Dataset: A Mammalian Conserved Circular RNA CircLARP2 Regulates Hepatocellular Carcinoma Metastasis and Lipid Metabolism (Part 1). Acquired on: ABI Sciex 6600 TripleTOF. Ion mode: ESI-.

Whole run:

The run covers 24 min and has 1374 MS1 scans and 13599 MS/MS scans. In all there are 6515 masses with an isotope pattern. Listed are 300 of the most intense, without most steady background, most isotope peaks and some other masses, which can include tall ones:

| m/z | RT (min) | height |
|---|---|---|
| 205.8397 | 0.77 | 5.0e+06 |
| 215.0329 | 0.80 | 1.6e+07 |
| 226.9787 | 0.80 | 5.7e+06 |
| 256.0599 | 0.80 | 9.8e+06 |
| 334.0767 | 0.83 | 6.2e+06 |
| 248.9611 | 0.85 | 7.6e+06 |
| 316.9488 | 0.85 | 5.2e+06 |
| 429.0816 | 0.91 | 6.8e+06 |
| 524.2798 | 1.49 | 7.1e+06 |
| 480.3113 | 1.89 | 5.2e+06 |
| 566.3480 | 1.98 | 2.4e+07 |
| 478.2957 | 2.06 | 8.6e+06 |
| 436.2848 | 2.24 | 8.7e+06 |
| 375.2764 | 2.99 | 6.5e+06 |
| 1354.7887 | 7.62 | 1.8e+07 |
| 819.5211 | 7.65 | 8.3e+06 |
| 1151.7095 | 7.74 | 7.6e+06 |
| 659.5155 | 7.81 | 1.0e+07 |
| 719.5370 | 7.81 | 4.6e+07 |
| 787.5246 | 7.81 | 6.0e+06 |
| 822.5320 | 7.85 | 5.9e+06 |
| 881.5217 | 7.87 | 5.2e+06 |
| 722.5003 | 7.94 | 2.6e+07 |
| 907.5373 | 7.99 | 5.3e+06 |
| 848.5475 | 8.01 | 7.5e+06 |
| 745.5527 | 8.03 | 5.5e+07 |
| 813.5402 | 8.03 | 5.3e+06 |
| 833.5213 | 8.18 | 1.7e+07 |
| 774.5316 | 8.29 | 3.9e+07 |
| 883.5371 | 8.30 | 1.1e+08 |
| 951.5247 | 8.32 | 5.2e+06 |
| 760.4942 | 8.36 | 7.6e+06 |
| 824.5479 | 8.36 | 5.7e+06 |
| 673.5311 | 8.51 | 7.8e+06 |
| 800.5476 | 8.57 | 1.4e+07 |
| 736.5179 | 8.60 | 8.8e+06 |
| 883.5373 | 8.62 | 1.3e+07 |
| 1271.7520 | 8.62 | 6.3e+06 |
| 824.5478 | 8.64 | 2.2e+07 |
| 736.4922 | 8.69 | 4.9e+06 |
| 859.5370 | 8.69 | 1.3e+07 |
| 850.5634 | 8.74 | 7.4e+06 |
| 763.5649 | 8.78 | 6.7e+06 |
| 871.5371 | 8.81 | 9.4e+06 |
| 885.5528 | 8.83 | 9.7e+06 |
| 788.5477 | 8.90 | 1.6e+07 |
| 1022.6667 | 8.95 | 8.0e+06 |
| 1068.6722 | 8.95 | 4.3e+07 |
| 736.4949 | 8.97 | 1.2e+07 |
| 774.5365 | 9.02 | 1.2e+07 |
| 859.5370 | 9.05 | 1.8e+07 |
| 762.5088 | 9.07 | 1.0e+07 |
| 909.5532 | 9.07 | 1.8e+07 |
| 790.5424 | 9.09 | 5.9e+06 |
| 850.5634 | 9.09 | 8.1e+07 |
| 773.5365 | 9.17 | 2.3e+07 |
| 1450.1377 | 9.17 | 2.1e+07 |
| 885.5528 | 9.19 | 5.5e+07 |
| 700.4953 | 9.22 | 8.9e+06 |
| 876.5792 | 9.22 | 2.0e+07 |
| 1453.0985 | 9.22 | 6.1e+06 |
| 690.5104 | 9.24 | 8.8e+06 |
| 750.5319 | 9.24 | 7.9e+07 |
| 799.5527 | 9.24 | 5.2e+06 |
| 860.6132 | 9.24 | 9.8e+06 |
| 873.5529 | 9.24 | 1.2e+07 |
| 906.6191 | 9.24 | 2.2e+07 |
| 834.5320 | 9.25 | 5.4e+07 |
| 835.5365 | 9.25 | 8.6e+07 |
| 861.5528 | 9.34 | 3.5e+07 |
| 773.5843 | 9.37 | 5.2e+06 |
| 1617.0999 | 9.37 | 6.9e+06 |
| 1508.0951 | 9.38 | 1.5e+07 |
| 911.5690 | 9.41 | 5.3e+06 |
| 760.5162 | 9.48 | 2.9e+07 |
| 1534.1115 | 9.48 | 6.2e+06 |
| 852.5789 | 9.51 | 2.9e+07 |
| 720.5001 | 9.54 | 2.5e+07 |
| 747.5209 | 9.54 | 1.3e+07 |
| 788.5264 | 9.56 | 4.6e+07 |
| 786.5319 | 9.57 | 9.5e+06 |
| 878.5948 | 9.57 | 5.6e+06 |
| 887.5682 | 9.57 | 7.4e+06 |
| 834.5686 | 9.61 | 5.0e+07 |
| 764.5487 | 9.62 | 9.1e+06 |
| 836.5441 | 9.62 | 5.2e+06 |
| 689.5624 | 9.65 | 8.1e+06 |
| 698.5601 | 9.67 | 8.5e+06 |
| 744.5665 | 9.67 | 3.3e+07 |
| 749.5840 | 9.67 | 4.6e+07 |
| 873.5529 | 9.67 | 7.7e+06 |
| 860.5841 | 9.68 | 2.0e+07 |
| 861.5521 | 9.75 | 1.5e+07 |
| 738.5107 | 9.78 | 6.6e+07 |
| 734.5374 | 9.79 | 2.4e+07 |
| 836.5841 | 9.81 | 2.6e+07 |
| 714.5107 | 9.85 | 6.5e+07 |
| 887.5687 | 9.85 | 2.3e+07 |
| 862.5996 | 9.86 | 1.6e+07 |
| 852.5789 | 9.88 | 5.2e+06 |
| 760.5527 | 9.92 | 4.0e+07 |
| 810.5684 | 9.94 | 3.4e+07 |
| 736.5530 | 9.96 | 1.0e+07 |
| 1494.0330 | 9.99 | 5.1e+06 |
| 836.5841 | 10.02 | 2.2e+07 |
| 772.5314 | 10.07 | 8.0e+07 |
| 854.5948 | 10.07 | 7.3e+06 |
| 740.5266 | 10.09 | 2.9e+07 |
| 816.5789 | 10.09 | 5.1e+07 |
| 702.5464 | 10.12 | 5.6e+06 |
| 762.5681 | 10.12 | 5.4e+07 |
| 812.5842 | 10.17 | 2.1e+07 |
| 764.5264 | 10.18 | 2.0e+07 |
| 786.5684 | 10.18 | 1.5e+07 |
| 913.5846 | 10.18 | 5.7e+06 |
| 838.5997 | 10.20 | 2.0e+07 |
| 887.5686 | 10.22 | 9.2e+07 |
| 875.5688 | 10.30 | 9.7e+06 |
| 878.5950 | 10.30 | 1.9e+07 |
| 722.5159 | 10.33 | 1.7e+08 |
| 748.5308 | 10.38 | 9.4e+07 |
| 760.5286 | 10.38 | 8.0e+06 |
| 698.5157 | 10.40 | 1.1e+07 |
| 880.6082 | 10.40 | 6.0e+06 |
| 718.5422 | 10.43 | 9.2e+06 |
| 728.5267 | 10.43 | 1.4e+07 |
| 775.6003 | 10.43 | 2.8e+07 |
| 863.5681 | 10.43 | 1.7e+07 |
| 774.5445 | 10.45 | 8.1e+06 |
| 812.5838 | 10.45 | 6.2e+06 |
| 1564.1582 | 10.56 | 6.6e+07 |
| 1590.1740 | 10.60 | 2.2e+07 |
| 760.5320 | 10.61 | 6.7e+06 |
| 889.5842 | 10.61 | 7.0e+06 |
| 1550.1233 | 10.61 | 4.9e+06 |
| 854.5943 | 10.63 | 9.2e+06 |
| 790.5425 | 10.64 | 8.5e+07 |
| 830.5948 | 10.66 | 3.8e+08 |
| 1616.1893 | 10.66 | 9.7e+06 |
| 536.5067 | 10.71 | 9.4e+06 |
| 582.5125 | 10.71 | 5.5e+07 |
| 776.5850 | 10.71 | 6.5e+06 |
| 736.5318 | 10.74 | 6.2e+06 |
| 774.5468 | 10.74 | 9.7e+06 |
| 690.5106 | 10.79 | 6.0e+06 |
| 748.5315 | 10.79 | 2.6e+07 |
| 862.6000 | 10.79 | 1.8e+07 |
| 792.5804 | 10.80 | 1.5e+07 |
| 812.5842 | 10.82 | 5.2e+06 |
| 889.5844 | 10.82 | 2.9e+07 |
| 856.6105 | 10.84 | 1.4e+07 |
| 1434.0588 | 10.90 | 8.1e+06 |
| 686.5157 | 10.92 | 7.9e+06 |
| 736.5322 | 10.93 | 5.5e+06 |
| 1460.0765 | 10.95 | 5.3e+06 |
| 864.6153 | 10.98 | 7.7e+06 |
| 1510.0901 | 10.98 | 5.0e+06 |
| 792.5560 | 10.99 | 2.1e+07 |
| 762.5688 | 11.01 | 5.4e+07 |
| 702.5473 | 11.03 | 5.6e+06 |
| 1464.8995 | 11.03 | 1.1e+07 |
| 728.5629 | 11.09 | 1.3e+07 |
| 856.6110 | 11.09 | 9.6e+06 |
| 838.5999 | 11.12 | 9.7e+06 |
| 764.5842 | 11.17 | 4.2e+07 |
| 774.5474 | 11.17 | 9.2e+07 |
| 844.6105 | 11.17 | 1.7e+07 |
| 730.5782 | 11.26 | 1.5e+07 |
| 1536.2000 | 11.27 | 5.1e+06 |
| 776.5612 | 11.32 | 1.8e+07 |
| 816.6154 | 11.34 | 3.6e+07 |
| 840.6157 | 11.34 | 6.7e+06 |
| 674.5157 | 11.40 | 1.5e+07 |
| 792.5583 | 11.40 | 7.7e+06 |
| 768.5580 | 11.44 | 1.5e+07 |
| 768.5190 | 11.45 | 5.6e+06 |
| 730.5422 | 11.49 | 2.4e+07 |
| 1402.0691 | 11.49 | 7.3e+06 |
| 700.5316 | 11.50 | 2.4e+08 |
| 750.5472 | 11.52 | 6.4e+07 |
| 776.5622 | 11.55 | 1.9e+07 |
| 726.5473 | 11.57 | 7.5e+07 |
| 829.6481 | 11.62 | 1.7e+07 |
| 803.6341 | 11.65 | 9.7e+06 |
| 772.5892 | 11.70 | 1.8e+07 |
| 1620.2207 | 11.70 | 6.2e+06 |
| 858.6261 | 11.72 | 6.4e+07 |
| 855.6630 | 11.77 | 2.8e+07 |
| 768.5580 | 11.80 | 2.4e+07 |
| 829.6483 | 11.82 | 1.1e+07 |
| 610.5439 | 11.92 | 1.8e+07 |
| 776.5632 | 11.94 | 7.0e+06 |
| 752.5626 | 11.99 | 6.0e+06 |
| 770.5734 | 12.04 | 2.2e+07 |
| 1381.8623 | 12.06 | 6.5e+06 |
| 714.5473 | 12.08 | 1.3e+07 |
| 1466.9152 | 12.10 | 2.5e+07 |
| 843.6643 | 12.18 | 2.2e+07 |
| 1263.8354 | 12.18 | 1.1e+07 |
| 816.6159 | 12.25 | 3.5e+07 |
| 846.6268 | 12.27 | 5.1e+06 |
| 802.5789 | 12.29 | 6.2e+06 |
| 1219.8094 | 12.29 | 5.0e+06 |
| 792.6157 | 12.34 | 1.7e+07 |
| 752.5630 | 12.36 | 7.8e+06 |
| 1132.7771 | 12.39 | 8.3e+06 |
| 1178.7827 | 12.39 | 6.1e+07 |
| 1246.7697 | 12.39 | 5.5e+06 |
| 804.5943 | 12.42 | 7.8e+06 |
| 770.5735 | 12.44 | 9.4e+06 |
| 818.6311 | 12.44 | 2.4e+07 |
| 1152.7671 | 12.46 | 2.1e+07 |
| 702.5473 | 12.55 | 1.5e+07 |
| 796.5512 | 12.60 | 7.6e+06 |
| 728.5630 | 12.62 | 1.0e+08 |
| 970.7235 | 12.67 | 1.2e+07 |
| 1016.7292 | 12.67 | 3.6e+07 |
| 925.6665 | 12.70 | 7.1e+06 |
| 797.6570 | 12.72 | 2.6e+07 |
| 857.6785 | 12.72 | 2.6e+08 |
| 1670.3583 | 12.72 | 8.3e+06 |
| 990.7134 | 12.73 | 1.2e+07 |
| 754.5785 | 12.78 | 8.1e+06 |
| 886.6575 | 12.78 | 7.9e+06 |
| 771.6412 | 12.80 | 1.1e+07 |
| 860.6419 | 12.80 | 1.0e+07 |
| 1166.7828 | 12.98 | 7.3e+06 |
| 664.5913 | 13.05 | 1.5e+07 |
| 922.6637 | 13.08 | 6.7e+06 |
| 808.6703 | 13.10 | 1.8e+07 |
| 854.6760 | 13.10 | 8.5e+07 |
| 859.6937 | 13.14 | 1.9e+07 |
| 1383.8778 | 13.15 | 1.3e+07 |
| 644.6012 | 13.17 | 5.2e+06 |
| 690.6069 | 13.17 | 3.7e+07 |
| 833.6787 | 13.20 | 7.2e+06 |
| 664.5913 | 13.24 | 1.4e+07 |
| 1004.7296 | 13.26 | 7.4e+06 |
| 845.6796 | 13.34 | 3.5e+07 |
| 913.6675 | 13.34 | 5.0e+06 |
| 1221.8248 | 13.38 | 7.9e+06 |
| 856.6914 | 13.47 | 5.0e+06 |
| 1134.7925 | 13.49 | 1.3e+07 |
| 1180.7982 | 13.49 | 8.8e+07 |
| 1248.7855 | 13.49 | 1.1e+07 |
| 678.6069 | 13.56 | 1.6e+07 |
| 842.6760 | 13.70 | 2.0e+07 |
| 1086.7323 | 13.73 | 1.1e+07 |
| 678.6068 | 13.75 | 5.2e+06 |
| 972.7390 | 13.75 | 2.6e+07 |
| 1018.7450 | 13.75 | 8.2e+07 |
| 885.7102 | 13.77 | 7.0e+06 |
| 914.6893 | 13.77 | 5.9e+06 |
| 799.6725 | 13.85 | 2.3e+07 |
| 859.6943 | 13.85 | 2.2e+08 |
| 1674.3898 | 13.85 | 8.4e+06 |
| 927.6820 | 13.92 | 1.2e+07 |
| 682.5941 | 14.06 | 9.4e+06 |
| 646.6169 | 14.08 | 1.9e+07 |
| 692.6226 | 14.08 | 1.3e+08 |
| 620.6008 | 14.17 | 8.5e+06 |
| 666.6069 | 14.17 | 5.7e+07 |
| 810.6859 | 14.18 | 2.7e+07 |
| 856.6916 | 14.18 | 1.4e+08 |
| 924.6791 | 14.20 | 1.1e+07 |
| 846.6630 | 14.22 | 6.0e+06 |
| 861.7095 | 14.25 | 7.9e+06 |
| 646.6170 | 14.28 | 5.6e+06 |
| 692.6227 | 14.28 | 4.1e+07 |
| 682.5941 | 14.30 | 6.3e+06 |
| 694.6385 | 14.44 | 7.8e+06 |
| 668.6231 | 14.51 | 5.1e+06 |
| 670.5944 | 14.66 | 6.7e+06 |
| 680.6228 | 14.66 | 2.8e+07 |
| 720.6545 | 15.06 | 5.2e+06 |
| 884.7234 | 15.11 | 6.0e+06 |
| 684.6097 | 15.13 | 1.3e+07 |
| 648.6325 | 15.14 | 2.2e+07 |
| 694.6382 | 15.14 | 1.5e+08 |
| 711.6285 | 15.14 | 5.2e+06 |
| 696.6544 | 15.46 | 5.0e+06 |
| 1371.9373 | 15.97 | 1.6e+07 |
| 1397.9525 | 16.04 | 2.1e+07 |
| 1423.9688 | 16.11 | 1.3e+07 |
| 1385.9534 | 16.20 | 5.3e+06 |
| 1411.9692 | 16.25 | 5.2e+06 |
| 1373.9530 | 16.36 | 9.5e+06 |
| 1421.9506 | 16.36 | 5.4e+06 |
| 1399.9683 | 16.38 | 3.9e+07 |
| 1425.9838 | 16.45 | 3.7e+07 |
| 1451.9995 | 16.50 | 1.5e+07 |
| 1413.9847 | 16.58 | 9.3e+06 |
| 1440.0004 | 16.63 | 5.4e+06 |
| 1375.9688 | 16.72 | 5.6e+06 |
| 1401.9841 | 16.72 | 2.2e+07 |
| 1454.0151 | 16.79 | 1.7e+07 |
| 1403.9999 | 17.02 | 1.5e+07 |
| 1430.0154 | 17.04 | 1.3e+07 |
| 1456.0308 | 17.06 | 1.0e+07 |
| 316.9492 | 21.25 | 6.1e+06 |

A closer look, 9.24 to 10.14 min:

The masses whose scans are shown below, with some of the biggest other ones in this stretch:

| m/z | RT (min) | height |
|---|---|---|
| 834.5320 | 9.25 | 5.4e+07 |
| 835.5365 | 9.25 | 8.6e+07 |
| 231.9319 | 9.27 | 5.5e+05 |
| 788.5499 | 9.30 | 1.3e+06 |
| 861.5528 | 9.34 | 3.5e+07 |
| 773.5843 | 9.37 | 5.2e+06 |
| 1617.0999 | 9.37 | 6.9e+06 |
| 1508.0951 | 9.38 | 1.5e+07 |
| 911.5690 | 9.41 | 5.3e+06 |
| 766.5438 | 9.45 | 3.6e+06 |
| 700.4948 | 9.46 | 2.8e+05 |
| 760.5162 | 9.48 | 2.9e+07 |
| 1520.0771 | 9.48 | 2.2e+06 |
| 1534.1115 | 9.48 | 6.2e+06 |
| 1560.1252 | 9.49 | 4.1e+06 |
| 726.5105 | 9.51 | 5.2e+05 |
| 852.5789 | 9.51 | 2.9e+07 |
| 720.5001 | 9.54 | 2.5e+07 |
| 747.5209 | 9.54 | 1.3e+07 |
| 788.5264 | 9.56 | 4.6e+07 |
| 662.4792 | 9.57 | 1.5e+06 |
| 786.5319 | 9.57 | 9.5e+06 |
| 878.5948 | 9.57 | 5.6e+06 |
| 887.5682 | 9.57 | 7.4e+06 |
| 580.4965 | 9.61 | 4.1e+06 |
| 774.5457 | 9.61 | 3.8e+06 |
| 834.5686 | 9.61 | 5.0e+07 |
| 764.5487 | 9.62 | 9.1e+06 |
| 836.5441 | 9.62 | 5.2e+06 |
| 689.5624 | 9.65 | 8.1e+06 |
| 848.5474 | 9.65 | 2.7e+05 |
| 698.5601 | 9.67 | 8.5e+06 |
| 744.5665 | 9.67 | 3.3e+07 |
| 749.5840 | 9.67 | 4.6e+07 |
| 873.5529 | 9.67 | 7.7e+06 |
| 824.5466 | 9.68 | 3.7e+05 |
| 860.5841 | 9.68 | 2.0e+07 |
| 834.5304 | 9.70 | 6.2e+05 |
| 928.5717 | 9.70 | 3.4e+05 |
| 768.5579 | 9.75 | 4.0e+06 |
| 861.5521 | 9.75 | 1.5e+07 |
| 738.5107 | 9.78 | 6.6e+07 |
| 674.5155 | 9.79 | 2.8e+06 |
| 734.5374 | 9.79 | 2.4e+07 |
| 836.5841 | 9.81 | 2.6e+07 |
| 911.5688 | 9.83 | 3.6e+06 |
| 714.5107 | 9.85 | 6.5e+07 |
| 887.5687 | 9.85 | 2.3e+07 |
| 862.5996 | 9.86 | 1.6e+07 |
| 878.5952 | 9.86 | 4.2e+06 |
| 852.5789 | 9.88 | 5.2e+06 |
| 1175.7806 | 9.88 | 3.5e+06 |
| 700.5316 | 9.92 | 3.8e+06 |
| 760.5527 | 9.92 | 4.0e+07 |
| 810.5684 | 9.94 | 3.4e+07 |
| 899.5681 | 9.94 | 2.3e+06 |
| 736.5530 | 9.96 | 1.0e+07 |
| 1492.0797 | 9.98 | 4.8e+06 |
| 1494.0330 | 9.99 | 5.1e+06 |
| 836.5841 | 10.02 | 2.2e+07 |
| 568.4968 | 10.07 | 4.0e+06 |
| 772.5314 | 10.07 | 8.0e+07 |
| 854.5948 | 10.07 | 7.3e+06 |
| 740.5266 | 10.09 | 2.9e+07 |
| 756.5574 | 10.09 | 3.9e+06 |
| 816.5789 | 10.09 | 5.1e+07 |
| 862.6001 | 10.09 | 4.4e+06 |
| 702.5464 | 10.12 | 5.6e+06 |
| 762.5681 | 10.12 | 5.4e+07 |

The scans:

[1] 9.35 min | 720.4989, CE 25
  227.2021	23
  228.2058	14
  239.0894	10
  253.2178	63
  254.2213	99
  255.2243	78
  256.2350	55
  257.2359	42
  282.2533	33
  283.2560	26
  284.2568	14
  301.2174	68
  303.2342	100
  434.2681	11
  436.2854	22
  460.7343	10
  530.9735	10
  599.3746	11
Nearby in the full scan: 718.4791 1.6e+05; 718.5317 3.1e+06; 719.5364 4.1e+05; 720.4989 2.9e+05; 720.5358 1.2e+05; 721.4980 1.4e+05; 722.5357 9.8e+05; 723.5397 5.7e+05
Likely formula C41H72NO7P ([M-H]-, ion C41H71NO7P-).
Annotated peaks: 436.2854 = C21H43NO6P-; 434.2681 = C21H41NO6P-; 303.2342 = C20H31O2-; 301.2174 = C20H29O2-; 253.2178 = C16H29O2-; 227.2021 = C14H27O2-

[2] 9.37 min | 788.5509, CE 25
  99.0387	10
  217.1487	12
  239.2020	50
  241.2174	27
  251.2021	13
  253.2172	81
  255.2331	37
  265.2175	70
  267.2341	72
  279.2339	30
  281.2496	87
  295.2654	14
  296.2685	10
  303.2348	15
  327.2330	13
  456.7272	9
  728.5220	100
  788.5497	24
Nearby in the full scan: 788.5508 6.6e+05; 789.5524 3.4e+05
Ion formula C42H79NO10P-; adduct and structure open. Likely class: Glycerophospholipids.
Annotated peaks: 788.5497 = C42H79NO10P- precursor; 327.2330 = C22H31O2-; 303.2348 = C20H31O2-; 295.2654 = C19H35O2-; 281.2496 = C18H33O2-; 279.2339 = C18H31O2-; 267.2341 = C17H31O2-; 265.2175 = C17H29O2-; 255.2331 = C16H31O2-; 253.2172 = C16H29O2-; 251.2021 = C16H27O2-; 241.2174 = C15H29O2-; 239.2020 = C15H27O2-; 217.1487 = C14H19NO-•

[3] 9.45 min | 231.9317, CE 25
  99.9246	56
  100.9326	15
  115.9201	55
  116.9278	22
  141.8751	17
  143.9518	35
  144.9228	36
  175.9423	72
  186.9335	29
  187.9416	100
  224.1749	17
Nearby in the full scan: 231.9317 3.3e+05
Likely inorganic or metal-containing ion.

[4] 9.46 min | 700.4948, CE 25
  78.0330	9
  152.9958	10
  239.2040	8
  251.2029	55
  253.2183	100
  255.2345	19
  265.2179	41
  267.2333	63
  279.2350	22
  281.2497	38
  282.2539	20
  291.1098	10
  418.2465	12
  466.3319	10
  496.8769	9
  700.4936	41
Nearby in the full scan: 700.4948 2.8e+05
Ion formula probably C38H71NO8P-.
Annotated peaks: 700.4936 = C38H71NO8P- precursor; 466.3319 = C23H49NO6P-; 281.2497 = C18H33O2-; 267.2333 = C17H31O2-; 265.2179 = C17H29O2-; 255.2345 = C16H31O2-; 253.2183 = C16H29O2-; 251.2029 = C16H27O2-; 152.9958 = C3H6O5P-

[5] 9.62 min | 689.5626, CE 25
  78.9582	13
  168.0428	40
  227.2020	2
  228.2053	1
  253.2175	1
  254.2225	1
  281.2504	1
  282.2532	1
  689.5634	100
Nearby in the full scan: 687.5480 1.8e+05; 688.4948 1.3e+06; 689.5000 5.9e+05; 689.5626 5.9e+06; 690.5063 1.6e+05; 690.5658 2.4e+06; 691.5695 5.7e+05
Likely formula C38H79N2O6P ([M-H]-, ion C38H78N2O6P-).
Annotated peaks: 689.5634 = C38H78N2O6P- precursor; 168.0428 = C4H11NO4P-

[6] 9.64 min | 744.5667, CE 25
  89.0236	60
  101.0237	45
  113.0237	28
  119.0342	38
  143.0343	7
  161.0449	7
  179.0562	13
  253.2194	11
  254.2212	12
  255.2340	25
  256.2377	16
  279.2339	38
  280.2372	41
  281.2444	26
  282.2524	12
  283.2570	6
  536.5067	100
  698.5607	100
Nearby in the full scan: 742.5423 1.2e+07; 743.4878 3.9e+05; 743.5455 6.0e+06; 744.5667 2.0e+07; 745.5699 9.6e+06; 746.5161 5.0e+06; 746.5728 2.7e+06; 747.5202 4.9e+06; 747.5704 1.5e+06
Ion formula C41H78NO10-; adduct and structure open.

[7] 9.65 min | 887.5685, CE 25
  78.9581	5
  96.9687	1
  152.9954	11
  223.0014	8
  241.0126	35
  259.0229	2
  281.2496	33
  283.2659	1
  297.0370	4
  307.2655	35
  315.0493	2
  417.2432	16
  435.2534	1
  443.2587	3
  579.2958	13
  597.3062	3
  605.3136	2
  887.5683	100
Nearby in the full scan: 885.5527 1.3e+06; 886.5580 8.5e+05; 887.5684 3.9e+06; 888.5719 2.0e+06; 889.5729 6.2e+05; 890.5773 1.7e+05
phosphatidylinositol; PI 18:1_20:2; C47H85O13P; [M-H]-. Chain lengths come from the fragments; sn-positions and double-bond positions are open.
Annotated peaks: 887.5683 = C47H84O13P- precursor; 597.3062 = C27H50O12P-; 579.2958 = C27H48O11P-; 443.2587 = C23H40O6P-; 417.2432 = C21H38O6P-; 315.0493 = C9H16O10P-; 307.2655 = C20H35O2-; 283.2659 = C18H35O2-; 281.2496 = C18H33O2-; 259.0229 = C6H12O9P-; 241.0126 = C6H10O8P-; 223.0014 = C6H8O7P-; 152.9954 = C3H6O5P-

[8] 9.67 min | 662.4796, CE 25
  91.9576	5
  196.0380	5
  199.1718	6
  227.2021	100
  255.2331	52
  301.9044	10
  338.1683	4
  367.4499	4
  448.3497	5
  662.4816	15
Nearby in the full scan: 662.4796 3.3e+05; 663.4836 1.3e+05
The fragments point to phosphatidylethanolamine: PE 14:0_16:0, C35H70NO8P, [M-H]-.
Annotated peaks: 662.4816 = C35H69NO8P- precursor; 255.2331 = C16H31O2-; 227.2021 = C14H27O2-; 199.1718 = C12H23O2-; 196.0380 = C5H11NO5P-

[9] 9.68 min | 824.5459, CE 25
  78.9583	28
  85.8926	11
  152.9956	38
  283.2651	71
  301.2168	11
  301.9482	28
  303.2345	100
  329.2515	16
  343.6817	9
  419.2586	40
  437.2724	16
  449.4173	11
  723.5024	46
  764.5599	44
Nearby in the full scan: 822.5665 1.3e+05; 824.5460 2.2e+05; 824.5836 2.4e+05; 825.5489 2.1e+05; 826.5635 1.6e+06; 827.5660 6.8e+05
Likely formula C45H80NO10P ([M-H]-, ion C45H79NO10P-). The spectrum may be mixed.
Annotated peaks: 723.5024 = C44H70NO5P-•; 449.4173 = C33H53-; 437.2724 = C24H40NO4P-•; 419.2586 = C21H40O6P-; 303.2345 = C20H31O2-; 283.2651 = C18H35O2-; 152.9956 = C3H6O5P-
Candidates for C45H80NO10P [M-H]-, with the chance of each: CCCCCC=CCC=CCC=CCC=CCCCC(=O)OC(COC(=O)CCCCCCCCCCCCCCCCC)COP(=O)(O)OCCNCC(=O)O, p=17%; something else, p=83%

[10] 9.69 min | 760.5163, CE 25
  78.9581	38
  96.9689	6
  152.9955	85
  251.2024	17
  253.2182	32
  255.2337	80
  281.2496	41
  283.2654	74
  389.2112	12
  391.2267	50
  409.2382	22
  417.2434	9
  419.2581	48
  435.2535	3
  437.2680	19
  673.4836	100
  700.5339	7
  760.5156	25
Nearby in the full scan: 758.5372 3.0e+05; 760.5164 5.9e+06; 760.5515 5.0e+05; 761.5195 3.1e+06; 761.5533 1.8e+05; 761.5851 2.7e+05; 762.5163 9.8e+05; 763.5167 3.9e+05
PS 34:1, C40H76NO10P, [M-H]-; phosphatidylserine by its class-specific fragments.
Annotated peaks: 760.5156 = C40H75NO10P- precursor; 673.4836 = C37H70O8P- loss of C3H5NO2; 437.2680 = C21H42O7P-; 419.2581 = C21H40O6P-; 417.2434 = C21H38O6P-; 409.2382 = C19H38O7P-; 391.2267 = C19H36O6P-; 389.2112 = C19H34O6P-; 283.2654 = C18H35O2-; 281.2496 = C18H33O2-; 255.2337 = C16H31O2-; 253.2182 = C16H29O2-; 251.2024 = C16H27O2-; 152.9955 = C3H6O5P-

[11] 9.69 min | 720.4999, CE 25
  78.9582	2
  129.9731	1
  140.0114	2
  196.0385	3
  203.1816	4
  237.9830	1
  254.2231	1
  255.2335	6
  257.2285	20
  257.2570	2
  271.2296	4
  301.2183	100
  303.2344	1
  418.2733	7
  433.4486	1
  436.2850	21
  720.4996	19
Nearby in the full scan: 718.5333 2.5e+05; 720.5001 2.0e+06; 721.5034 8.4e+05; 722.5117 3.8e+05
Lipid PE O-36:6 (C41H72NO7P, [M-H]-), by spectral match.
Annotated peaks: 720.4996 = C41H71NO7P- precursor; 436.2850 = C21H43NO6P-; 418.2733 = C21H41NO5P-; 303.2344 = C20H31O2-; 301.2183 = C20H29O2-; 257.2285 = C19H29-

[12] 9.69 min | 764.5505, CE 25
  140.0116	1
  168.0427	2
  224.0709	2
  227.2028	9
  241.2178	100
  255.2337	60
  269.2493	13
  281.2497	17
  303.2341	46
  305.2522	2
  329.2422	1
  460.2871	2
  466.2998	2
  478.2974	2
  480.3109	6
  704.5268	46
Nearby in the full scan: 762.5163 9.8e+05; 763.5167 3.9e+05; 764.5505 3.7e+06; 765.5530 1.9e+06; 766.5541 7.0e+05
Level 3: PC 15:0_16:0 | C39H78NO8P | [M+HCOO]-.
Annotated peaks: 704.5268 = C38H75NO8P- loss of C2H4O2; 480.3109 = C23H47NO7P-; 303.2341 = C20H31O2-; 281.2497 = C18H33O2-; 269.2493 = C17H33O2-; 255.2337 = C16H31O2-; 241.2178 = C15H29O2-; 227.2028 = C14H27O2-

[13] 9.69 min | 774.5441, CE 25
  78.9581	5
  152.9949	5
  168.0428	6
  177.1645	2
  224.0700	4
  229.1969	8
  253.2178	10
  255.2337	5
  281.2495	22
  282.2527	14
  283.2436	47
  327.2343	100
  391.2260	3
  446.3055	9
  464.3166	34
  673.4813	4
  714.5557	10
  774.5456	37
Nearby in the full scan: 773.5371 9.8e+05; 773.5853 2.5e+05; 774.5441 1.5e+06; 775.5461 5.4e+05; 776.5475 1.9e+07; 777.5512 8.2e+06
Ion formula C45H77NO7P-; adduct and structure open.
Annotated peaks: 774.5456 = C45H77NO7P- precursor; 464.3166 = C23H47NO6P-; 446.3055 = C23H45NO5P-; 327.2343 = C22H31O2-; 283.2436 = C21H31-; 281.2495 = C18H33O2-; 255.2337 = C16H31O2-; 253.2178 = C16H29O2-; 229.1969 = C17H25-; 224.0700 = C7H15NO5P-; 168.0428 = C4H11NO4P-

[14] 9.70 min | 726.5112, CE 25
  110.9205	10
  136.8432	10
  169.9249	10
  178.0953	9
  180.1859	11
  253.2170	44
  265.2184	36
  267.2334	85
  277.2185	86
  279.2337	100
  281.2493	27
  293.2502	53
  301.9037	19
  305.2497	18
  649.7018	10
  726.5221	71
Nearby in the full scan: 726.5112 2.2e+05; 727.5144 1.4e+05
Likely formula C40H74NO8P ([M-H]-, ion C40H73NO8P-). Likely class: Glycerophospholipids.
Annotated peaks: 305.2497 = C20H33O2-; 293.2502 = C19H33O2-; 281.2493 = C18H33O2-; 279.2337 = C18H31O2-; 277.2185 = C18H29O2-; 267.2334 = C17H31O2-; 265.2184 = C17H29O2-

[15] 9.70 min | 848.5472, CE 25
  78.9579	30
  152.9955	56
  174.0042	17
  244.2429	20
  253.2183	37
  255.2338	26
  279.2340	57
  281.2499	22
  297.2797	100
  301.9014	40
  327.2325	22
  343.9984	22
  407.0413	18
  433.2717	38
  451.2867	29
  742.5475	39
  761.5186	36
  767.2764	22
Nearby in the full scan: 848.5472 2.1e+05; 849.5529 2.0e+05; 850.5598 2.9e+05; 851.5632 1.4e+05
Lipid: PS 19:0_22:6 (C47H80NO10P, [M-H]-).
Annotated peaks: 451.2867 = C29H39O4-; 327.2325 = C15H36O5P-; 281.2499 = C18H33O2-; 279.2340 = C18H31O2-; 255.2338 = C16H31O2-; 253.2183 = C16H29O2-; 174.0042 = C5H4NO6-; 152.9955 = C3H6O5P-

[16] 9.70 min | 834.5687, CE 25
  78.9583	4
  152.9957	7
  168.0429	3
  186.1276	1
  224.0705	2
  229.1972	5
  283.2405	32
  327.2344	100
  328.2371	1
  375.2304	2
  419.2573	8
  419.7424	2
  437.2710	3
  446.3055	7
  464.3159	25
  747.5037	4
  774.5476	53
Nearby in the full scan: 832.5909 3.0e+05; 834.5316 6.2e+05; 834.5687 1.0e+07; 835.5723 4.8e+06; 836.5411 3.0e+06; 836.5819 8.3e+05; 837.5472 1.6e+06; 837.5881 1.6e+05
Probably PC O-38:7, C46H80NO7P, as [M+HCOO]-.
Annotated peaks: 774.5476 = C45H77NO7P- loss of C2H4O2; 464.3159 = C23H47NO6P-; 446.3055 = C23H45NO5P-; 419.2573 = C21H40O6P-; 327.2344 = C22H31O2-; 229.1972 = C17H25-; 152.9957 = C3H6O5P-

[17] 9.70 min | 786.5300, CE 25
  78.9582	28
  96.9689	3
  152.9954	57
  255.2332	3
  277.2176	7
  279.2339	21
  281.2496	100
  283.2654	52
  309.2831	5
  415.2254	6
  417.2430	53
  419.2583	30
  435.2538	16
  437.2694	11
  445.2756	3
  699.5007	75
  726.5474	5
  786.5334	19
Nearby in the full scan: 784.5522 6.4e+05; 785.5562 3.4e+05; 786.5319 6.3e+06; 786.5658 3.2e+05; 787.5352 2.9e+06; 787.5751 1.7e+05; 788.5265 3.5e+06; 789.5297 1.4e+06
[M-H]- of PS 18:1_18:1, C42H78NO10P (rule-based lipid annotation).
Annotated peaks: 786.5334 = C42H77NO10P- precursor; 699.5007 = C39H72O8P- loss of C3H5NO2; 437.2694 = C21H42O7P-; 435.2538 = C21H40O7P-; 419.2583 = C21H40O6P-; 417.2430 = C21H38O6P-; 283.2654 = C18H35O2-; 281.2496 = C18H33O2-; 279.2339 = C18H31O2-; 277.2176 = C18H29O2-; 152.9954 = C3H6O5P-

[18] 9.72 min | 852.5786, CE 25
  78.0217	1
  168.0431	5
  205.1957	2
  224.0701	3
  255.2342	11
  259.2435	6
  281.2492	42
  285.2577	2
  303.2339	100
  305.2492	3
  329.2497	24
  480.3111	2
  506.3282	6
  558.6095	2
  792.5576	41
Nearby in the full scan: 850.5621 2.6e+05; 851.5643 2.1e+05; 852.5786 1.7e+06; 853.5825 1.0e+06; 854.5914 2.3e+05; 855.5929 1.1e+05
[M+HCOO]- of PC 18:1_20:4, C46H82NO8P (rule-based lipid annotation).
Annotated peaks: 792.5576 = C45H79NO8P- loss of C2H4O2; 506.3282 = C25H49NO7P-; 329.2497 = C22H33O2-; 303.2339 = C20H31O2-; 281.2492 = C18H33O2-; 259.2435 = C19H31-; 255.2342 = C16H31O2-; 168.0431 = C4H11NO4P-

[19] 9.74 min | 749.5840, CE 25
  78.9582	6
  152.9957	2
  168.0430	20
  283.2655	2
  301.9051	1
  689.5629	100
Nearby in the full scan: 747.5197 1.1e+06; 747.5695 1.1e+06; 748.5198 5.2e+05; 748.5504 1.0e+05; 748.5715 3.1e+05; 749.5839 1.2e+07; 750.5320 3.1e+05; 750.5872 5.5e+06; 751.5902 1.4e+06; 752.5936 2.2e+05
Level 3: SM 34:0;O2 | C39H81N2O6P | [M+HCOO]-.
Annotated peaks: 689.5629 = C38H78N2O6P- loss of C2H4O2; 168.0430 = C4H11NO4P-

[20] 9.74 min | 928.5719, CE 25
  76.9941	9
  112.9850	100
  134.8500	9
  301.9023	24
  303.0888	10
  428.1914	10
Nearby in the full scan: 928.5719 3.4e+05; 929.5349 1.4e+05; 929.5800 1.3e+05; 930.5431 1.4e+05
Ion formula probably C50H84NNaO11P-. This ion alone may not settle the call.
Annotated peaks: 303.0888 = C16H15O6-; 112.9850 = C2H2NaO4-

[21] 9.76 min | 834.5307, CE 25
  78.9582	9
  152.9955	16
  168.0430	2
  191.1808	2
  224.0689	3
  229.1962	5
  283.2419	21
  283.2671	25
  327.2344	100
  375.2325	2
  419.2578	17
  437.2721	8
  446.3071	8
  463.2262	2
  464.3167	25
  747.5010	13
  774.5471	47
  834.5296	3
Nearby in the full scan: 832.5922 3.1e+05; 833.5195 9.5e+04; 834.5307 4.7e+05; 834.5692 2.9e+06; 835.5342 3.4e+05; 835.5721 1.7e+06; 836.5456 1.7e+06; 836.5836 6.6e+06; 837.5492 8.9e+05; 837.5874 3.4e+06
Ion formula C46H77NO10P-; adduct and structure open. Likely class: Glycerophospholipids.
Annotated peaks: 834.5296 = C46H77NO10P- precursor; 747.5010 = C43H72O8P- loss of C3H5NO2; 464.3167 = C23H47NO6P-; 446.3071 = C30H40NO2-; 437.2721 = C28H37O4-; 419.2578 = C21H40O6P-; 327.2344 = C22H31O2-; 229.1962 = C17H25-; 152.9955 = C3H6O5P-

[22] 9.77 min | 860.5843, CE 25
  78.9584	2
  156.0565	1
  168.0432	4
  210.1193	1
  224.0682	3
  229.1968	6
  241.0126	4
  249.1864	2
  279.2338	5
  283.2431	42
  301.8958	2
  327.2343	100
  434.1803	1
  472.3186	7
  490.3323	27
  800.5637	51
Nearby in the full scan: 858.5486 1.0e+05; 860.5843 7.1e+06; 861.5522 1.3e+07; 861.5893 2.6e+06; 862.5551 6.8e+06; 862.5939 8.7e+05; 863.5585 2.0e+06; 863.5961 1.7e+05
Tentatively the lipid PC O-40:8 (C48H82NO7P, [M+HCOO]-).
Annotated peaks: 800.5637 = C47H79NO7P- loss of C2H4O2; 490.3323 = C25H49NO6P-; 327.2343 = C22H31O2-; 283.2431 = C21H31-; 279.2338 = C18H31O2-; 229.1968 = C17H25-

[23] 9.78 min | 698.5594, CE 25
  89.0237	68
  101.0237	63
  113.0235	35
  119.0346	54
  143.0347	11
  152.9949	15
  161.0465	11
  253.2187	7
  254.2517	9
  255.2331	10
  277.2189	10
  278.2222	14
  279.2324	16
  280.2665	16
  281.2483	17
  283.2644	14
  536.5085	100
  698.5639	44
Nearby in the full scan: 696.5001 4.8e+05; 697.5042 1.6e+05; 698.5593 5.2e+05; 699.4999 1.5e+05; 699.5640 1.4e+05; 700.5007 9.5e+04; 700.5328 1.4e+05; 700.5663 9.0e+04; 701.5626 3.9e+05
Appears at about the same time as scan 6, which has this ion among its fragments, so it may be a piece broken off in the ion source. Going by this scan only: Ion formula C40H76NO8-; adduct and structure open.

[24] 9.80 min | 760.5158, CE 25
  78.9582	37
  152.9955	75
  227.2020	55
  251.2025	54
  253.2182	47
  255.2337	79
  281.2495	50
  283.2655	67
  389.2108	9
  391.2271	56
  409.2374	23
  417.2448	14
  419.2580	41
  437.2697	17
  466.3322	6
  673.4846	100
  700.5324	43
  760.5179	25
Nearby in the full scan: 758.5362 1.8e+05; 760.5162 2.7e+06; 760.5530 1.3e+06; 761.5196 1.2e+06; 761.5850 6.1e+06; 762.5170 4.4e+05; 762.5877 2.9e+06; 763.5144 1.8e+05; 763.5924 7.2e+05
phosphatidylserine; PS 34:1; C40H76NO10P; [M-H]-.
Annotated peaks: 760.5179 = C40H75NO10P- precursor; 673.4846 = C37H70O8P- loss of C3H5NO2; 466.3322 = C23H49NO6P-; 437.2697 = C21H42O7P-; 419.2580 = C21H40O6P-; 417.2448 = C28H33O3-; 409.2374 = C19H38O7P-; 391.2271 = C19H36O6P-; 389.2108 = C19H34O6P-; 283.2655 = C18H35O2-; 281.2495 = C18H33O2-; 255.2337 = C16H31O2-; 253.2182 = C16H29O2-; 251.2025 = C16H27O2-; 227.2020 = C14H27O2-; 152.9955 = C3H6O5P-

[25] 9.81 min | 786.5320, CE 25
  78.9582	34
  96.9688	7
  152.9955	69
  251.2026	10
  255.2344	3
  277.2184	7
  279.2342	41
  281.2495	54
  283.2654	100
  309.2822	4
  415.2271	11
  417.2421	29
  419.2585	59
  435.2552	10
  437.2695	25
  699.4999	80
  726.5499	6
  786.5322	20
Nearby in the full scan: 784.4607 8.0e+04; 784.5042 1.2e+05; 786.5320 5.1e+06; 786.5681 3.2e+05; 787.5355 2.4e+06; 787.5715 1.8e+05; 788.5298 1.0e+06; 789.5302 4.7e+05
Fragments are those of a phosphatidylserine. Mass fits PS 36:2, C42H78NO10P, as [M-H]-.
Annotated peaks: 786.5322 = C42H77NO10P- precursor; 699.4999 = C39H72O8P- loss of C3H5NO2; 437.2695 = C21H42O7P-; 419.2585 = C21H40O6P-; 417.2421 = C21H38O6P-; 415.2271 = C21H36O6P-; 283.2654 = C18H35O2-; 281.2495 = C18H33O2-; 279.2342 = C18H31O2-; 277.2184 = C18H29O2-; 251.2026 = C16H27O2-; 152.9955 = C3H6O5P-

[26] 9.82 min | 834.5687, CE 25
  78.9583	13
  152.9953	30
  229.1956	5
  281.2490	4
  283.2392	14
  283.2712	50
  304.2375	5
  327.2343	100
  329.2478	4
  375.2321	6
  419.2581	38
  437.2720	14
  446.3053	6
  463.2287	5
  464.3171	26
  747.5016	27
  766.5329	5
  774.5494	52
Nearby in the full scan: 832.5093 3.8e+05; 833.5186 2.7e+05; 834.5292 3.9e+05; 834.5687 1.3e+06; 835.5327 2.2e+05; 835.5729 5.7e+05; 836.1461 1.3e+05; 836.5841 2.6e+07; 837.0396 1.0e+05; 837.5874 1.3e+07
Ion formula C47H81NO9P-; adduct and structure open. Likely class: Glycerophospholipids.
Annotated peaks: 747.5016 = C46H70NO5P-•; 446.3053 = C23H45NO5P-; 437.2720 = C28H37O4-; 419.2581 = C21H40O6P-; 375.2321 = C19H36O5P-; 327.2343 = C22H31O2-; 281.2490 = C18H33O2-; 152.9953 = C3H6O5P-; 78.9583 = O3P-

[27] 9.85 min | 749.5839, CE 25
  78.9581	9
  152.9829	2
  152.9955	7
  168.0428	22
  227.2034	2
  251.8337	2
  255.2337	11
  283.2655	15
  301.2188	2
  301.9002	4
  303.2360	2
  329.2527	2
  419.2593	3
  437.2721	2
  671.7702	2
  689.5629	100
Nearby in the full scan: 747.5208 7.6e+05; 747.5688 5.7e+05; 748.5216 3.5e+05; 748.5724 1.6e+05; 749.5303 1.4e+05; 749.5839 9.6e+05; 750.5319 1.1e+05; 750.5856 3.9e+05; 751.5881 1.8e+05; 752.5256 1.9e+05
Lipid: SM 34:0;O2 (C39H81N2O6P, [M+HCOO]-).
Annotated peaks: 689.5629 = C38H78N2O6P- loss of C2H4O2; 283.2655 = C18H35O2-; 255.2337 = C16H31O2-; 168.0428 = C4H11NO4P-

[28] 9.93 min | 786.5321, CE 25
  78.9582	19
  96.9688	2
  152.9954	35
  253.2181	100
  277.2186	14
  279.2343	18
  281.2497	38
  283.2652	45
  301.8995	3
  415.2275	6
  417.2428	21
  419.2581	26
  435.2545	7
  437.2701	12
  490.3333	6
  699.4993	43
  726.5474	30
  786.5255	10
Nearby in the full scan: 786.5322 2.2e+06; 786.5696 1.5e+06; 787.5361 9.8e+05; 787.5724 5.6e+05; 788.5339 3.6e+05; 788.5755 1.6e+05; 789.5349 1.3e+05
phosphatidylserine; PS 36:2; C42H78NO10P; [M-H]-. Sum composition; the individual chains are not resolved.
Annotated peaks: 786.5255 = C42H77NO10P- precursor; 699.4993 = C39H72O8P- loss of C3H5NO2; 437.2701 = C24H40NO4P-•; 419.2581 = C21H40O6P-; 417.2428 = C21H38O6P-; 415.2275 = C21H36O6P-; 283.2652 = C18H35O2-; 281.2497 = C18H33O2-; 279.2343 = C18H31O2-; 277.2186 = C18H29O2-; 253.2181 = C16H29O2-; 152.9954 = C3H6O5P-

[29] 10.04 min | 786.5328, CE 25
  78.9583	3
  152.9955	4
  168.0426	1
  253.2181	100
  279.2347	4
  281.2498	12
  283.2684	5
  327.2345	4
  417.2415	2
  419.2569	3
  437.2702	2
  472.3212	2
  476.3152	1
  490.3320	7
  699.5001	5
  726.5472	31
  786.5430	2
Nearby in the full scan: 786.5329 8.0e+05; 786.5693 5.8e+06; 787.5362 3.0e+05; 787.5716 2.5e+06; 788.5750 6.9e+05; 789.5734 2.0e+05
Ion formula probably C42H77NO10P-. The spectrum may be mixed.
Annotated peaks: 699.5001 = C39H72O8P- loss of C3H5NO2; 490.3320 = C25H49NO6P-; 281.2498 = C18H33O2-; 253.2181 = C16H29O2-; 152.9955 = C3H6O5P-

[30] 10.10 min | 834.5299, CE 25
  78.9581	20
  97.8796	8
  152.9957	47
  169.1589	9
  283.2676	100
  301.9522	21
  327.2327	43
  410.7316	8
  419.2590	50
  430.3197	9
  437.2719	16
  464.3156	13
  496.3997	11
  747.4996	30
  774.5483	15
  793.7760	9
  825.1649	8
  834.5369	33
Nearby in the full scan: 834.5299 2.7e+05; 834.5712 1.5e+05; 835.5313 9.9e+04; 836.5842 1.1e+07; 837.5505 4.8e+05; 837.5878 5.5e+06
Ion formula C46H77NO10P-; adduct and structure open.

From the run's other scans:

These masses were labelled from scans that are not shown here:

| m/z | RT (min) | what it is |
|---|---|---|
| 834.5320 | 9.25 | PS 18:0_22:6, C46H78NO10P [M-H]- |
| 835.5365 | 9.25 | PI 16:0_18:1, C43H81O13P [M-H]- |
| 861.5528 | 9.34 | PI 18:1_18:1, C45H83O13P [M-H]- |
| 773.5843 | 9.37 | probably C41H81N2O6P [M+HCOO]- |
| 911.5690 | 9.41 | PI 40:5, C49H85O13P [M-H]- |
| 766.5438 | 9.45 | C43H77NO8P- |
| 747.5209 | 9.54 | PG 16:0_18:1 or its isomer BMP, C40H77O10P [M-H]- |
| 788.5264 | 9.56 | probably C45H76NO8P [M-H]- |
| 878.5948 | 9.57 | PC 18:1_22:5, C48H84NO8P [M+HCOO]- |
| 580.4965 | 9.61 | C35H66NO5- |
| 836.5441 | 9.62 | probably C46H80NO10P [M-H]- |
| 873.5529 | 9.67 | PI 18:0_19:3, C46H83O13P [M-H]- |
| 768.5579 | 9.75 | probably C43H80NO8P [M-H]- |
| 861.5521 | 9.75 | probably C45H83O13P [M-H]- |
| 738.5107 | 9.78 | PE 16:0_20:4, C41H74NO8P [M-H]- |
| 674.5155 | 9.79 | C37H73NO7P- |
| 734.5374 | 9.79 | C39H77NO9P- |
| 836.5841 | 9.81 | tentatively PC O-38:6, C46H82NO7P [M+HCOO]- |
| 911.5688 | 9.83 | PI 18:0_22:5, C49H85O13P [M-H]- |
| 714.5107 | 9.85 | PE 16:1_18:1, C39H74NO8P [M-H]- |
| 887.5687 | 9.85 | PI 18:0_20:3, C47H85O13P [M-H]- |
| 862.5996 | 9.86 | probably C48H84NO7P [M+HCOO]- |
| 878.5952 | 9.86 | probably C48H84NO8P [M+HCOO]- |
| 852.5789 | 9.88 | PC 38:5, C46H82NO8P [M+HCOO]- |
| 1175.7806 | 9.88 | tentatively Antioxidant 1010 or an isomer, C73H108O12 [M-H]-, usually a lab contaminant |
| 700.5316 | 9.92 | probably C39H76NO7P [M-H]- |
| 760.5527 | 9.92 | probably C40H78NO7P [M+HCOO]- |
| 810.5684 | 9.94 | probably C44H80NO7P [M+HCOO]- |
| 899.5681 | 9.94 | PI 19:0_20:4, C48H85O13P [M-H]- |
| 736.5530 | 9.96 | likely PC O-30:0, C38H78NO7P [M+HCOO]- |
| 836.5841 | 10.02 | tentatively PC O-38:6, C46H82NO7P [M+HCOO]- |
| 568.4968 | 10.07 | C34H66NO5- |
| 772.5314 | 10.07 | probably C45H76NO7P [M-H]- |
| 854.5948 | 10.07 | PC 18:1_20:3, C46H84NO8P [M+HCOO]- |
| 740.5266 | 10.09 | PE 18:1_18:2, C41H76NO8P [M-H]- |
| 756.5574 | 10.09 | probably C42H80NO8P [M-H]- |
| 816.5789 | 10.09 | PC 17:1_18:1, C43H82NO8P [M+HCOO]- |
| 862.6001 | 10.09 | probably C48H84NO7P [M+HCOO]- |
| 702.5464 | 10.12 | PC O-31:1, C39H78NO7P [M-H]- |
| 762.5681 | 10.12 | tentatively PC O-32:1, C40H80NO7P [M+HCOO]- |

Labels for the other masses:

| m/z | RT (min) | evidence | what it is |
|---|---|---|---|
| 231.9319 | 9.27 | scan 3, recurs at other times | probably an inorganic or metal-containing ion (perhaps background, or a peak's tail) |
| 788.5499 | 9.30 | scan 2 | C42H79NO10P- |
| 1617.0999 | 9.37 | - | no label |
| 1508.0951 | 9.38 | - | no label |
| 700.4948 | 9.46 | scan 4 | tentatively C38H71NO8P- |
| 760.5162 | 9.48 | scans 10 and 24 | PS 34:1, C40H76NO10P [M-H]- |
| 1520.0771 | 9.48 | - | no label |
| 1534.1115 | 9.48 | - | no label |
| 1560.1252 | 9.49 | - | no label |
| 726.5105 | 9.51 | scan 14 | probably C40H74NO8P [M-H]- |
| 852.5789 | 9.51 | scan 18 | PC 18:1_20:4, C46H82NO8P [M+HCOO]- |
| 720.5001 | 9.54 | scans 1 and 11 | putatively PE O-36:6, C41H72NO7P [M-H]- |
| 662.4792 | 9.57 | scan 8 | PE 14:0_16:0, C35H70NO8P [M-H]- |
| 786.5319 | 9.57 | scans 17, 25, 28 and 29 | PS 18:1_18:1, C42H78NO10P [M-H]- |
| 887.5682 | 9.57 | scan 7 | PI 18:1_20:2, C47H85O13P [M-H]- |
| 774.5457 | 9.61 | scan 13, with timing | C45H77NO7P-, probably an in-source fragment of the molecule that gives 834.5686 (likely PC O-38:7) |
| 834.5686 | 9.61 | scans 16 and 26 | likely PC O-38:7, C46H80NO7P [M+HCOO]- |
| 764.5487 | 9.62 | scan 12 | PC 15:0_16:0, C39H78NO8P [M+HCOO]- |
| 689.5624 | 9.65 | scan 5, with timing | C38H78N2O6P-, probably an in-source fragment of the molecule that gives 749.5840 (SM 34:0;O2) |
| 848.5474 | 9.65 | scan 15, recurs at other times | PS 19:0_22:6, C47H80NO10P [M-H]- (perhaps background, or a peak's tail) |
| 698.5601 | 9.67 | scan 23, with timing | C40H76NO8-, probably an in-source fragment of the molecule that gives 744.5665 (C41H78NO10-) |
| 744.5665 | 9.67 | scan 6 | probably C41H78NO10- |
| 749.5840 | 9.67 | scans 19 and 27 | SM 34:0;O2, C39H81N2O6P [M+HCOO]- |
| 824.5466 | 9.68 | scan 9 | probably C45H80NO10P [M-H]- (the spectrum may be mixed) |
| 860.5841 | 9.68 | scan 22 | tentatively PC O-40:8, C48H82NO7P [M+HCOO]- |
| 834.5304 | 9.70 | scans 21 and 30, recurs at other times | C46H77NO10P- (perhaps background, or a peak's tail) |
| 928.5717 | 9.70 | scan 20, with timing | probably [M+HCOO+HCOONa]- of the molecule that gives 860.5841 (tentatively PC O-40:8) |
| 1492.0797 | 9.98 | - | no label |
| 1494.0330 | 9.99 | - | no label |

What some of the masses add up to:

- At 9.61 min, 2 masses probably come from one molecule, likely PC O-38:7 (C46H80NO7P): 834.5686 [M+HCOO]- and 774.5457 fragment.
- At 9.67 min, 2 masses probably come from one molecule, SM 34:0;O2 (C39H81N2O6P): 749.5840 [M+HCOO]- and 689.5624 fragment.
- At 9.68 min, 2 masses probably come from one molecule, tentatively PC O-40:8 (C48H82NO7P): 860.5841 [M+HCOO]- and 928.5717 [M+HCOO+HCOONa]-.